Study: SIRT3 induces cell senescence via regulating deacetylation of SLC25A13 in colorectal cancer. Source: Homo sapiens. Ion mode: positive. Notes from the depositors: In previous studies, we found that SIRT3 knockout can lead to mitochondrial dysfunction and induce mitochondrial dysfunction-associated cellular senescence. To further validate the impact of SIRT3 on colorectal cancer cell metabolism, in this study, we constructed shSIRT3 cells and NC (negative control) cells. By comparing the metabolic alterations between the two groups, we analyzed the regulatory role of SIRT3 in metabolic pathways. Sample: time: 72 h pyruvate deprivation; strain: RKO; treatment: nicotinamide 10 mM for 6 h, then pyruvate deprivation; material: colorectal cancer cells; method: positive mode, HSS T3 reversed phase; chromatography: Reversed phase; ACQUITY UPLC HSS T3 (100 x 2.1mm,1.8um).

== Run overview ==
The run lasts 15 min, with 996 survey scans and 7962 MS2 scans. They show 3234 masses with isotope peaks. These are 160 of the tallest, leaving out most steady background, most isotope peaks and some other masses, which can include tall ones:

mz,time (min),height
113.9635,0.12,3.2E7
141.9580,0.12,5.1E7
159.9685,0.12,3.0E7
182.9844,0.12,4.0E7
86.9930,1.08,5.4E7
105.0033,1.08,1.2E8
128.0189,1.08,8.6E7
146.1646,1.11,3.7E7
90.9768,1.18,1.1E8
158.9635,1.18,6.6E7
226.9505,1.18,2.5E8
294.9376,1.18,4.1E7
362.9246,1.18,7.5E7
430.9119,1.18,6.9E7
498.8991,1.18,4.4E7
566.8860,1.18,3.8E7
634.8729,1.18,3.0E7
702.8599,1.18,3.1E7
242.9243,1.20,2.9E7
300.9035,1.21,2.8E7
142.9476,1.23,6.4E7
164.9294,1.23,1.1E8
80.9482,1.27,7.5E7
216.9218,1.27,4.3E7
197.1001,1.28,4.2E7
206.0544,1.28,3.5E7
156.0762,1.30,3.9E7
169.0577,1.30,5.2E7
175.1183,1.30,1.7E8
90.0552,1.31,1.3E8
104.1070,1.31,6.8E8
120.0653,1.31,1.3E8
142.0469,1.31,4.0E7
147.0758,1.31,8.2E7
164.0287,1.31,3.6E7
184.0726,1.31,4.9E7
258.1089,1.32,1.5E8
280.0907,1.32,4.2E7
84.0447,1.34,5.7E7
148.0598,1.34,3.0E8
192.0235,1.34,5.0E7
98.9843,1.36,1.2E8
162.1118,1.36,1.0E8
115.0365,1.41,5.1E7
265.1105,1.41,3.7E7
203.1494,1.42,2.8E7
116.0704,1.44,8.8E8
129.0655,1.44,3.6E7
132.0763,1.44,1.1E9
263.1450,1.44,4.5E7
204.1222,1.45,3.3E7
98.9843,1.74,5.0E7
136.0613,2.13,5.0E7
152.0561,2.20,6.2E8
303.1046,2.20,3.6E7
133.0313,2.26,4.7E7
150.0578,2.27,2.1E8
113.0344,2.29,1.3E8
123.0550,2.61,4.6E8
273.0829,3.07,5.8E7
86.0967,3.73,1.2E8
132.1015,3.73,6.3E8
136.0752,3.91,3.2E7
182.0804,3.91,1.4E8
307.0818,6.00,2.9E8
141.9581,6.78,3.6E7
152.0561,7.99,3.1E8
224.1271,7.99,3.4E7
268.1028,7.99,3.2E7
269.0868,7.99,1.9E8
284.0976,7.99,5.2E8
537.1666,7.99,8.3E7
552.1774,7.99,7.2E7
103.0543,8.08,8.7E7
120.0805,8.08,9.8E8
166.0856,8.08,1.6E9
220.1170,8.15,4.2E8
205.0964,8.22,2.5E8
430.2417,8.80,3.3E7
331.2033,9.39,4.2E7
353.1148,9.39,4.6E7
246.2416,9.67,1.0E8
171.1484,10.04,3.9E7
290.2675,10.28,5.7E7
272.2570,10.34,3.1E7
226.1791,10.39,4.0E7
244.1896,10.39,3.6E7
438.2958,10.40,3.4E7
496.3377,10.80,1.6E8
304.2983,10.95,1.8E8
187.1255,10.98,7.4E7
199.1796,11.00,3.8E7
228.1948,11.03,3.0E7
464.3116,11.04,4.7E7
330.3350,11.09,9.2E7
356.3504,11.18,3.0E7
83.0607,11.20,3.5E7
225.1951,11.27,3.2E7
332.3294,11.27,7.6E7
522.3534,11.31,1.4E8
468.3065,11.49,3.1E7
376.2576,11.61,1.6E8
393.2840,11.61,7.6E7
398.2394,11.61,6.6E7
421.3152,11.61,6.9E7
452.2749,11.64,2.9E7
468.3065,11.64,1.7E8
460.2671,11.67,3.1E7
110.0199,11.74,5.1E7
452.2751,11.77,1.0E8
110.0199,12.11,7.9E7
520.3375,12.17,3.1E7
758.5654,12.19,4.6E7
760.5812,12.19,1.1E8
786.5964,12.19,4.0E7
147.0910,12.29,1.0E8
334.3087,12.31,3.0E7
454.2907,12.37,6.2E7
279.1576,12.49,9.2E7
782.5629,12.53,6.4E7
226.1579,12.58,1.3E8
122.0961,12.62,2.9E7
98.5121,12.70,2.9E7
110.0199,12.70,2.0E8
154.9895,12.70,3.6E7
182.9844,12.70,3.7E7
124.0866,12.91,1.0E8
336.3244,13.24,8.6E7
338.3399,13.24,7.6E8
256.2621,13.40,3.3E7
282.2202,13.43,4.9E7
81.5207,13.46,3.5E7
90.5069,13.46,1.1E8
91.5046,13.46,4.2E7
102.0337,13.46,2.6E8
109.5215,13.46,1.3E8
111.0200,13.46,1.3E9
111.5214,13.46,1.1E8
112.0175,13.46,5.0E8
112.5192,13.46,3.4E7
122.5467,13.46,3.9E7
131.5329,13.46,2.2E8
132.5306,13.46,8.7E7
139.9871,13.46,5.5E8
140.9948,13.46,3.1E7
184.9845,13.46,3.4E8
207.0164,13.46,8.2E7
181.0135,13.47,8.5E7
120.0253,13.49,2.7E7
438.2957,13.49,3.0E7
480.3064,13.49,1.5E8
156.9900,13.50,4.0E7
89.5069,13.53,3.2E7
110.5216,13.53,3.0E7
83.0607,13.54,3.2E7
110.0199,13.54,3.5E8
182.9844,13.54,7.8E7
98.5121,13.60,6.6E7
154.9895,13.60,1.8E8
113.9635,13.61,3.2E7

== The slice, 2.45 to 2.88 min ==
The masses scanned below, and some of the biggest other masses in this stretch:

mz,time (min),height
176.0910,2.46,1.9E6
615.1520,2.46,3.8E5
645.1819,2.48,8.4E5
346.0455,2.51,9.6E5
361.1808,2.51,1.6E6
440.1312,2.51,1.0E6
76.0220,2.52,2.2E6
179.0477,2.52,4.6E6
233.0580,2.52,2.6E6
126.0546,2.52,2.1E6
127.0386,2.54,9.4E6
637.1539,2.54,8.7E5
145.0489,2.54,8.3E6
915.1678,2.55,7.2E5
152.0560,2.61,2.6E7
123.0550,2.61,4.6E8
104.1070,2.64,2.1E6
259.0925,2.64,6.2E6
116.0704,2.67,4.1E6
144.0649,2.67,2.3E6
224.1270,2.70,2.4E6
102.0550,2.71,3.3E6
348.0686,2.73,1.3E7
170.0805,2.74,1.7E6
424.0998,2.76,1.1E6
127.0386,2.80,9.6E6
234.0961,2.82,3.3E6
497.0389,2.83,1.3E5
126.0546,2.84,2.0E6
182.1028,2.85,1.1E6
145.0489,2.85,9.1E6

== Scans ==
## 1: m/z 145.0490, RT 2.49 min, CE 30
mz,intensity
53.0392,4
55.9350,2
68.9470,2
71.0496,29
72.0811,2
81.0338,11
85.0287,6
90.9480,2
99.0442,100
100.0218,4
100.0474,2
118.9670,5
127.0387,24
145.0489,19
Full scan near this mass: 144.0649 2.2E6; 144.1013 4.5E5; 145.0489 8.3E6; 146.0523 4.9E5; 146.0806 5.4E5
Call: The ion is C6H9O4+. May be an in-source fragment.
Peaks:
  71.0496 C4H7O+ (C2H2O3 lost)
  81.0338 C5H5O+ (CH2O2 + H2O lost)
  85.0287 C4H5O2+ (C2H4O2 lost)
  99.0442 C5H7O2+ (CH2O2 lost)
  127.0387 C6H7O3+ (H2O lost)
  145.0489 C6H9O4+ precursor

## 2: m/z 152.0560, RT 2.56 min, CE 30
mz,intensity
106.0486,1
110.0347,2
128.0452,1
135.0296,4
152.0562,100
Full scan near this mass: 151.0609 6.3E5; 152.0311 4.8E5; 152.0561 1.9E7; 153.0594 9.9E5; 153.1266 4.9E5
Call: The ion is C5H6N5O+.
Peaks:
  110.0347 C4H4N3O+ (CH2N2 lost)
  135.0296 C5H3N4O+ (NH3 lost)
  152.0562 C5H6N5O+ precursor

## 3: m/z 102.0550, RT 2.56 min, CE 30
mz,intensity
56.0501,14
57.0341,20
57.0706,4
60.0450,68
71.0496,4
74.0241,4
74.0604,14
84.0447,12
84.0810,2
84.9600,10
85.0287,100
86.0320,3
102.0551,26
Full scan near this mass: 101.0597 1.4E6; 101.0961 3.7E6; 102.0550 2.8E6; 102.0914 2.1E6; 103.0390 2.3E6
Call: The ion is C4H8NO2+.
Peaks:
  56.0501 C3H6N+ (CH2O2 lost)
  57.0341 C3H5O+ (CH3NO lost)
  60.0450 C2H6NO+ (C2H2O lost)
  74.0604 C3H8NO+ (CO lost)
  84.0447 C4H6NO+ (H2O lost)
  85.0287 C4H5O2+ (NH3 lost)
  102.0551 C4H8NO2+ precursor

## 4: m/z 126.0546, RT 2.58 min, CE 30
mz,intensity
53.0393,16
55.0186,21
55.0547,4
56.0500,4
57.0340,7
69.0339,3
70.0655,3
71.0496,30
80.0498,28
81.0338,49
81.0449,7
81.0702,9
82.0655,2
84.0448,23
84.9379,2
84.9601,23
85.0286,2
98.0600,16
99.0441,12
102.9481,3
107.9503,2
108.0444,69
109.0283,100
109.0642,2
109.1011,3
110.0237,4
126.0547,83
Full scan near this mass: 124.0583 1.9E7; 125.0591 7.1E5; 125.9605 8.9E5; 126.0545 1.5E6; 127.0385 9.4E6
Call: The ion is C6H8NO2+. May be an in-source fragment.
Peaks:
  53.0393 C4H5+ (C2H3NO2 lost)
  55.0186 C3H3O+ (C3H5NO lost)
  57.0340 C3H5O+ (C3H3NO lost)
  71.0496 C4H7O+ (C2HNO lost)
  80.0498 C5H6N+ (CH2O2 lost)
  81.0338 C5H5O+ (CH3NO lost)
  84.0448 C4H6NO+ (C2H2O lost)
  98.0600 C5H8NO+ (CO lost)
  99.0441 C5H7O2+ (HCN lost)
  108.0444 C6H6NO+ (H2O lost)
  109.0283 C6H5O2+ (NH3 lost)
  126.0547 C6H8NO2+ precursor

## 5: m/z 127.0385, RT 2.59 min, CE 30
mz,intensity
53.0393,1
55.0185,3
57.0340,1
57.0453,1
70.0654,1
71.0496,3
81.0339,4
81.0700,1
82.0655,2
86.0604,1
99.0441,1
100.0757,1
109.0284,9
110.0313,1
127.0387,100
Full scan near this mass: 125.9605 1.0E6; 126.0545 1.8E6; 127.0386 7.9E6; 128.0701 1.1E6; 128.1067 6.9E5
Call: The ion is C6H7O3+.
Peaks:
  53.0393 C4H5+ (C2H2O3 lost)
  55.0185 C3H3O+ (C3H4O2 lost)
  57.0340 C3H5O+ (C3H2O2 lost)
  71.0496 C4H7O+ (C2O2 lost)
  81.0339 C5H5O+ (CH2O2 lost)
  99.0441 C5H7O2+ (CO lost)
  109.0284 C6H5O2+ (H2O lost)
  127.0387 C6H7O3+ precursor

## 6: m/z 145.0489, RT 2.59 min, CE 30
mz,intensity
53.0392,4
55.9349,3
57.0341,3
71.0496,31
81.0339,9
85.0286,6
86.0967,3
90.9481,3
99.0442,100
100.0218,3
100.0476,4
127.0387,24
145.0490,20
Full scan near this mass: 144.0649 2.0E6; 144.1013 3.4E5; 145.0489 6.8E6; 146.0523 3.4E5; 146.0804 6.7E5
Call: The ion is C6H9O4+. May be an in-source fragment.
Peaks:
  53.0392 C4H5+ (C2H4O4 lost)
  71.0496 C4H7O+ (C2H2O3 lost)
  81.0339 C5H5O+ (CH2O2 + H2O lost)
  85.0286 C4H5O2+ (C2H4O2 lost)
  99.0442 C5H7O2+ (CH2O2 lost)
  127.0387 C6H7O3+ (H2O lost)
  145.0490 C6H9O4+ precursor

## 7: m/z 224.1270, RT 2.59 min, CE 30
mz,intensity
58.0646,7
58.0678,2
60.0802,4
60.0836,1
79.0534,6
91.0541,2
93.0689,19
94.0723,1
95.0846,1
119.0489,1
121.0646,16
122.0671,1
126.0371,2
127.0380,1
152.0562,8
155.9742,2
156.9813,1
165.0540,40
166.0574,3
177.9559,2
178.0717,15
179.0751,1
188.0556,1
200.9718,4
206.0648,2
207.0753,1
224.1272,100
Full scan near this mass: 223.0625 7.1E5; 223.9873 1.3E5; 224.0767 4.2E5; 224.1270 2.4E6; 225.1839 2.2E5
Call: The ion is C12H18NO3+.
Peaks:
  58.0646 C3H8N+
  60.0802 C3H10N+
  79.0534 C6H7+
  91.0541 C7H7+
  93.0689 C7H9+
  121.0646 C8H9O+
  165.0540 C9H9O3+ (C3H9N lost)
  224.1272 C12H18NO3+ precursor

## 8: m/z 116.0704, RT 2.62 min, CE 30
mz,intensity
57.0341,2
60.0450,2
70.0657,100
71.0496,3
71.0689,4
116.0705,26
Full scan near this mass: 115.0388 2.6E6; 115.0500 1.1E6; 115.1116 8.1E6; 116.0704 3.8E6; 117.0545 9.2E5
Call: The ion is C5H10NO2+. Likely class: Carboxylic acids and derivatives.
Peaks:
  70.0657 C4H8N+ (CH2O2 lost)
  116.0705 C5H10NO2+ precursor

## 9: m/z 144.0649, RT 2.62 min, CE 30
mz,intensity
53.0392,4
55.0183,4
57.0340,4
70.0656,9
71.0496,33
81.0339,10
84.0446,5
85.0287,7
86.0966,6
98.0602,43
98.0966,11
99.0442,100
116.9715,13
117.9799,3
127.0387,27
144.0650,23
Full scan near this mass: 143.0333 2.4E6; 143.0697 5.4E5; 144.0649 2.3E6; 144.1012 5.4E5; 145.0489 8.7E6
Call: The ion is C6H10NO3+.
Peaks:
  53.0392 C4H5+ (C2H5NO3 lost)
  57.0340 C3H5O+ (C3H5NO2 lost)
  71.0496 C4H7O+ (C2H3NO2 lost)
  81.0339 C5H5O+ (CH5NO2 lost)
  85.0287 C4H5O2+ (C2H5NO lost)
  99.0442 C5H7O2+ (CH3NO lost)
  127.0387 C6H7O3+ (NH3 lost)
  144.0650 C6H10NO3+ precursor

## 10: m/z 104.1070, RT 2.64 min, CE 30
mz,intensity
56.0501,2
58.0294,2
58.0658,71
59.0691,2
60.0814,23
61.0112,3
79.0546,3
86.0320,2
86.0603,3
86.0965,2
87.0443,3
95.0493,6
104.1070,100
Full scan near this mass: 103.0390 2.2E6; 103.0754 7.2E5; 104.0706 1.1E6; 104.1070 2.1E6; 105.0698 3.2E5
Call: The ion is C5H14NO+.
Peaks:
  58.0658 C3H8N+ (C2H6O lost)
  60.0814 C3H10N+ (C2H4O lost)
  104.1070 C5H14NO+ precursor

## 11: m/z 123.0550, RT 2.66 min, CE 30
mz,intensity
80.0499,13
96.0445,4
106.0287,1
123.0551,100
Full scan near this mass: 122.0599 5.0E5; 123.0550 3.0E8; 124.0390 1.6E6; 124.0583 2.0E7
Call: C6H6N2O, seen as [M+H]+; assigned to Nicotinamide, NC(=O)c1cccnc1. Likely class: Pyridines and derivatives.
Peaks:
  80.0499 C5H6N+ (HNCO lost)
  96.0445 C5H6NO+ (HCN lost)
  106.0287 C6H4NO+ (NH3 lost)
  123.0551 C6H7N2O+ precursor
Candidates for C6H6N2O [M+H]+, with the chance of each:
  Nicotinamide, NC(=O)c1cccnc1 (0.91)
  not listed (0.09)

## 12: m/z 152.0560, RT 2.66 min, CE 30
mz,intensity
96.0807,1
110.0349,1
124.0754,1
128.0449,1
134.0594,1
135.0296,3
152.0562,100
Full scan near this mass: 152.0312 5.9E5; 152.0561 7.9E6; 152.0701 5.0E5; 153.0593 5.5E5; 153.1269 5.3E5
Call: The ion is C5H6N5O+.
Peaks:
  110.0349 C4H4N3O+ (CH2N2 lost)
  135.0296 C5H3N4O+ (NH3 lost)
  152.0562 C5H6N5O+ precursor

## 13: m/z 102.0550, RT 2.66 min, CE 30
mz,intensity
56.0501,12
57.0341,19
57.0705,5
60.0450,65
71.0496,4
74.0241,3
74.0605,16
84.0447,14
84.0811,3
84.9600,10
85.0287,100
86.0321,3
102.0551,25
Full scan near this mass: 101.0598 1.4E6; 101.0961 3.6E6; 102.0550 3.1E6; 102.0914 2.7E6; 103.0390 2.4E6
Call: The ion is C4H8NO2+. May be an in-source fragment.
Peaks:
  56.0501 C3H6N+ (CH2O2 lost)
  57.0341 C3H5O+ (CH3NO lost)
  60.0450 C2H6NO+ (C2H2O lost)
  74.0605 C3H8NO+ (CO lost)
  84.0447 C4H6NO+ (H2O lost)
  85.0287 C4H5O2+ (NH3 lost)
  102.0551 C4H8NO2+ precursor

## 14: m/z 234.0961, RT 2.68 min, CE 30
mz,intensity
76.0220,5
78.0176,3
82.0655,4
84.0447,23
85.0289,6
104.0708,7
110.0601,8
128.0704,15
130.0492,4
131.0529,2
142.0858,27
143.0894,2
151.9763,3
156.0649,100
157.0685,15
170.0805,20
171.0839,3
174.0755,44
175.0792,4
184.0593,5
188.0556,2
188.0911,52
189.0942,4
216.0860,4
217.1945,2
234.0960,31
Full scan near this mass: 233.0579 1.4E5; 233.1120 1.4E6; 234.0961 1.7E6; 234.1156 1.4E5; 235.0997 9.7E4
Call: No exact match. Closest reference: a known compound, CC(NC(CCC(=O)O)C(=O)O)C(=O)O ([M+H]+ 220.0816), shifted by +14.0157 (+CH2). Formula C9H15NO6, [M+H]+. Treat the relationship as a lead only.
Peaks:
  82.0655 C5H8N+
  84.0447 C4H6NO+
  85.0289 C4H5O2+
  104.0708 C4H10NO2+
  110.0601 C6H8NO+
  128.0704 C6H10NO2+
  142.0858 C7H12NO2+ (C2H4O4 lost)
  156.0649 C7H10NO3+ (C2H6O3 lost)
  170.0805 C8H12NO3+ (CH2O2 + H2O lost)
  174.0755 C7H12NO4+ (C2H4O2 lost)
  188.0911 C8H14NO4+ (CH2O2 lost)
  216.0860 C9H14NO5+ (H2O lost)
  234.0960 C9H16NO6+ precursor

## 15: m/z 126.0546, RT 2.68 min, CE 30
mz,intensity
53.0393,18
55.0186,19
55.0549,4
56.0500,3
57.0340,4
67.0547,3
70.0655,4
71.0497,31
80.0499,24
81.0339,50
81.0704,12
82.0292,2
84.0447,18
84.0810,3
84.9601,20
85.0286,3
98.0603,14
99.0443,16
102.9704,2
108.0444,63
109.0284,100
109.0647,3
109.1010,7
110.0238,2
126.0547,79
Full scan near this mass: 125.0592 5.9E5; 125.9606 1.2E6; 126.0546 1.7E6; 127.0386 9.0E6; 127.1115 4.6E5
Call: The ion is C6H8NO2+.
Peaks:
  53.0393 C4H5+ (C2H3NO2 lost)
  55.0186 C3H3O+ (C3H5NO lost)
  71.0497 C4H7O+ (C2HNO lost)
  80.0499 C5H6N+ (CH2O2 lost)
  81.0339 C5H5O+ (CH3NO lost)
  84.0447 C4H6NO+ (C2H2O lost)
  98.0603 C5H8NO+ (CO lost)
  99.0443 C5H7O2+ (HCN lost)
  108.0444 C6H6NO+ (H2O lost)
  109.0284 C6H5O2+ (NH3 lost)
  126.0547 C6H8NO2+ precursor

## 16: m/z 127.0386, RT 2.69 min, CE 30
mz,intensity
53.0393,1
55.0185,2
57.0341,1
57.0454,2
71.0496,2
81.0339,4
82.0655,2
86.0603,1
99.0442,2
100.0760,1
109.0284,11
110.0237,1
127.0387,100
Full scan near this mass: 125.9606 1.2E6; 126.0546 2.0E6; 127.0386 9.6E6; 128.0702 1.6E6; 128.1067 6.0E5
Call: The ion is C6H7O3+.
Peaks:
  53.0393 C4H5+ (C2H2O3 lost)
  55.0185 C3H3O+ (C3H4O2 lost)
  57.0341 C3H5O+ (C3H2O2 lost)
  71.0496 C4H7O+ (C2O2 lost)
  81.0339 C5H5O+ (CH2O2 lost)
  99.0442 C5H7O2+ (CO lost)
  109.0284 C6H5O2+ (H2O lost)
  127.0387 C6H7O3+ precursor

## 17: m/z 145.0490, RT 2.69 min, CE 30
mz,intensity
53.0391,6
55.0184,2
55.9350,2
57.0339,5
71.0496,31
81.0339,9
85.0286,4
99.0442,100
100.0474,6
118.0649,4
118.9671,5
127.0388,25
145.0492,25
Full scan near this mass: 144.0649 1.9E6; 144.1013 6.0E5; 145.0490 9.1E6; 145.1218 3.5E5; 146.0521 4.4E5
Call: The ion is C6H9O4+.
Peaks:
  53.0391 C4H5+ (C2H4O4 lost)
  57.0339 C3H5O+ (C3H4O3 lost)
  71.0496 C4H7O+ (C2H2O3 lost)
  81.0339 C5H5O+ (CH2O2 + H2O lost)
  85.0286 C4H5O2+ (C2H4O2 lost)
  99.0442 C5H7O2+ (CH2O2 lost)
  127.0388 C6H7O3+ (H2O lost)
  145.0492 C6H9O4+ precursor

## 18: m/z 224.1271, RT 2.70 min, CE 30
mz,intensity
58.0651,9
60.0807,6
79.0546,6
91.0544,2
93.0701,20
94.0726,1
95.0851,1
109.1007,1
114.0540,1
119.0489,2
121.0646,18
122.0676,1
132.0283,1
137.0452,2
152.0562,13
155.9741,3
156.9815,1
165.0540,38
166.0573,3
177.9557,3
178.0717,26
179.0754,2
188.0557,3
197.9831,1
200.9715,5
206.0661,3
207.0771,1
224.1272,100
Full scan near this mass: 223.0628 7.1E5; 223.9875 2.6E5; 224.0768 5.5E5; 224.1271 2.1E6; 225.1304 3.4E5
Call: The ion is C12H18NO3+.
Peaks:
  58.0651 C3H8N+
  60.0807 C3H10N+
  79.0546 C6H7+
  91.0544 C7H7+
  93.0701 C7H9+
  119.0489 C8H7O+
  121.0646 C8H9O+
  165.0540 C9H9O3+ (C3H9N lost)
  224.1272 C12H18NO3+ precursor

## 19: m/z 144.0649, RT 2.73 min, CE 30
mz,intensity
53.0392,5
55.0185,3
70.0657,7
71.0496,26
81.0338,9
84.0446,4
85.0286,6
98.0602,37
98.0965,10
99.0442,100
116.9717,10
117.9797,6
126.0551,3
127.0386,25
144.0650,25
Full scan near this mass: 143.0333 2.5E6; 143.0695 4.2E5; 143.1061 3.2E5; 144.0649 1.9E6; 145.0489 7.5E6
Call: The ion is C6H10NO3+. May be an in-source fragment.
Peaks:
  53.0392 C4H5+ (C2H5NO3 lost)
  71.0496 C4H7O+ (C2H3NO2 lost)
  81.0338 C5H5O+ (CH5NO2 lost)
  85.0286 C4H5O2+ (C2H5NO lost)
  99.0442 C5H7O2+ (CH3NO lost)
  127.0386 C6H7O3+ (NH3 lost)
  144.0650 C6H10NO3+ precursor

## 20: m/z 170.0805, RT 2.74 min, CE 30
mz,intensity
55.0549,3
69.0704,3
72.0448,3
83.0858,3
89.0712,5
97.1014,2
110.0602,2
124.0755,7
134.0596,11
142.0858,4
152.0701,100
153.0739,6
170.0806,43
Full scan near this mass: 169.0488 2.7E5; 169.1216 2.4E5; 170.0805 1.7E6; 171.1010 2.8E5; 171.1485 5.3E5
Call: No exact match. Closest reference: 2-Amino-3-methoxybenzoic acid, COc1cccc(C(=O)O)c1N ([M+H]+ 168.0655), shifted by +2.0157 (+H2). Formula C8H11NO3, [M+H]+. The link is tentative.
Peaks:
  55.0549 C4H7+
  69.0704 C5H9+
  110.0602 C6H8NO+ (C2H4O2 lost)
  124.0755 C7H10NO+ (CH2O2 lost)
  142.0858 C7H12NO2+ (CO lost)
  152.0701 C8H10NO2+ (H2O lost)
  170.0806 C8H12NO3+ precursor

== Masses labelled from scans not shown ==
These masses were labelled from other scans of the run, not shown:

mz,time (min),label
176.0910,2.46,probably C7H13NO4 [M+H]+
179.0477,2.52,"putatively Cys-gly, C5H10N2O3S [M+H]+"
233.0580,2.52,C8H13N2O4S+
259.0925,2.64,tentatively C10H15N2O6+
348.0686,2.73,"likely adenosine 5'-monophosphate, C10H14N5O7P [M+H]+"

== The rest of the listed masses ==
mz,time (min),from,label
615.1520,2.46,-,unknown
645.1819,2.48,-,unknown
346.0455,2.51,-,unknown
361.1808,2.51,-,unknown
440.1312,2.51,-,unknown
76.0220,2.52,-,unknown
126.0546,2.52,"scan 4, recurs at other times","C6H8NO2+ (perhaps background, or a peak's tail)"
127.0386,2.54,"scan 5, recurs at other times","C6H7O3+ (perhaps background, or a peak's tail)"
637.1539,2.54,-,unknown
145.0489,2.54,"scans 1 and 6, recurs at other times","C6H9O4+ (perhaps background, or a peak's tail)"
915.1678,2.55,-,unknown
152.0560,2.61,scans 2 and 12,C5H6N5O+
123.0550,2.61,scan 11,"Nicotinamide, C6H6N2O [M+H]+"
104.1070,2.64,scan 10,C5H14NO+
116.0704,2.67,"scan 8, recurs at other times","C5H10NO2+ (perhaps background, or a peak's tail)"
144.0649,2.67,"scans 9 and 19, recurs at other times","C6H10NO3+ (perhaps background, or a peak's tail)"
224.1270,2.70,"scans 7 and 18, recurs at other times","C12H18NO3+ (perhaps background, or a peak's tail)"
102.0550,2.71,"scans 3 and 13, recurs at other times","C4H8NO2+ (perhaps background, or a peak's tail)"
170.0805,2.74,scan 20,probably C8H11NO3 [M+H]+
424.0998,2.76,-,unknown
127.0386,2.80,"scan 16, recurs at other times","C6H7O3+ (perhaps background, or a peak's tail)"
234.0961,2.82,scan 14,probably C9H15NO6 [M+H]+
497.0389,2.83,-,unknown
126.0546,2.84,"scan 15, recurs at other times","C6H8NO2+ (perhaps background, or a peak's tail)"
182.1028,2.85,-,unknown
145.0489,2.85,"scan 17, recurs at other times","C6H9O4+ (perhaps background, or a peak's tail)"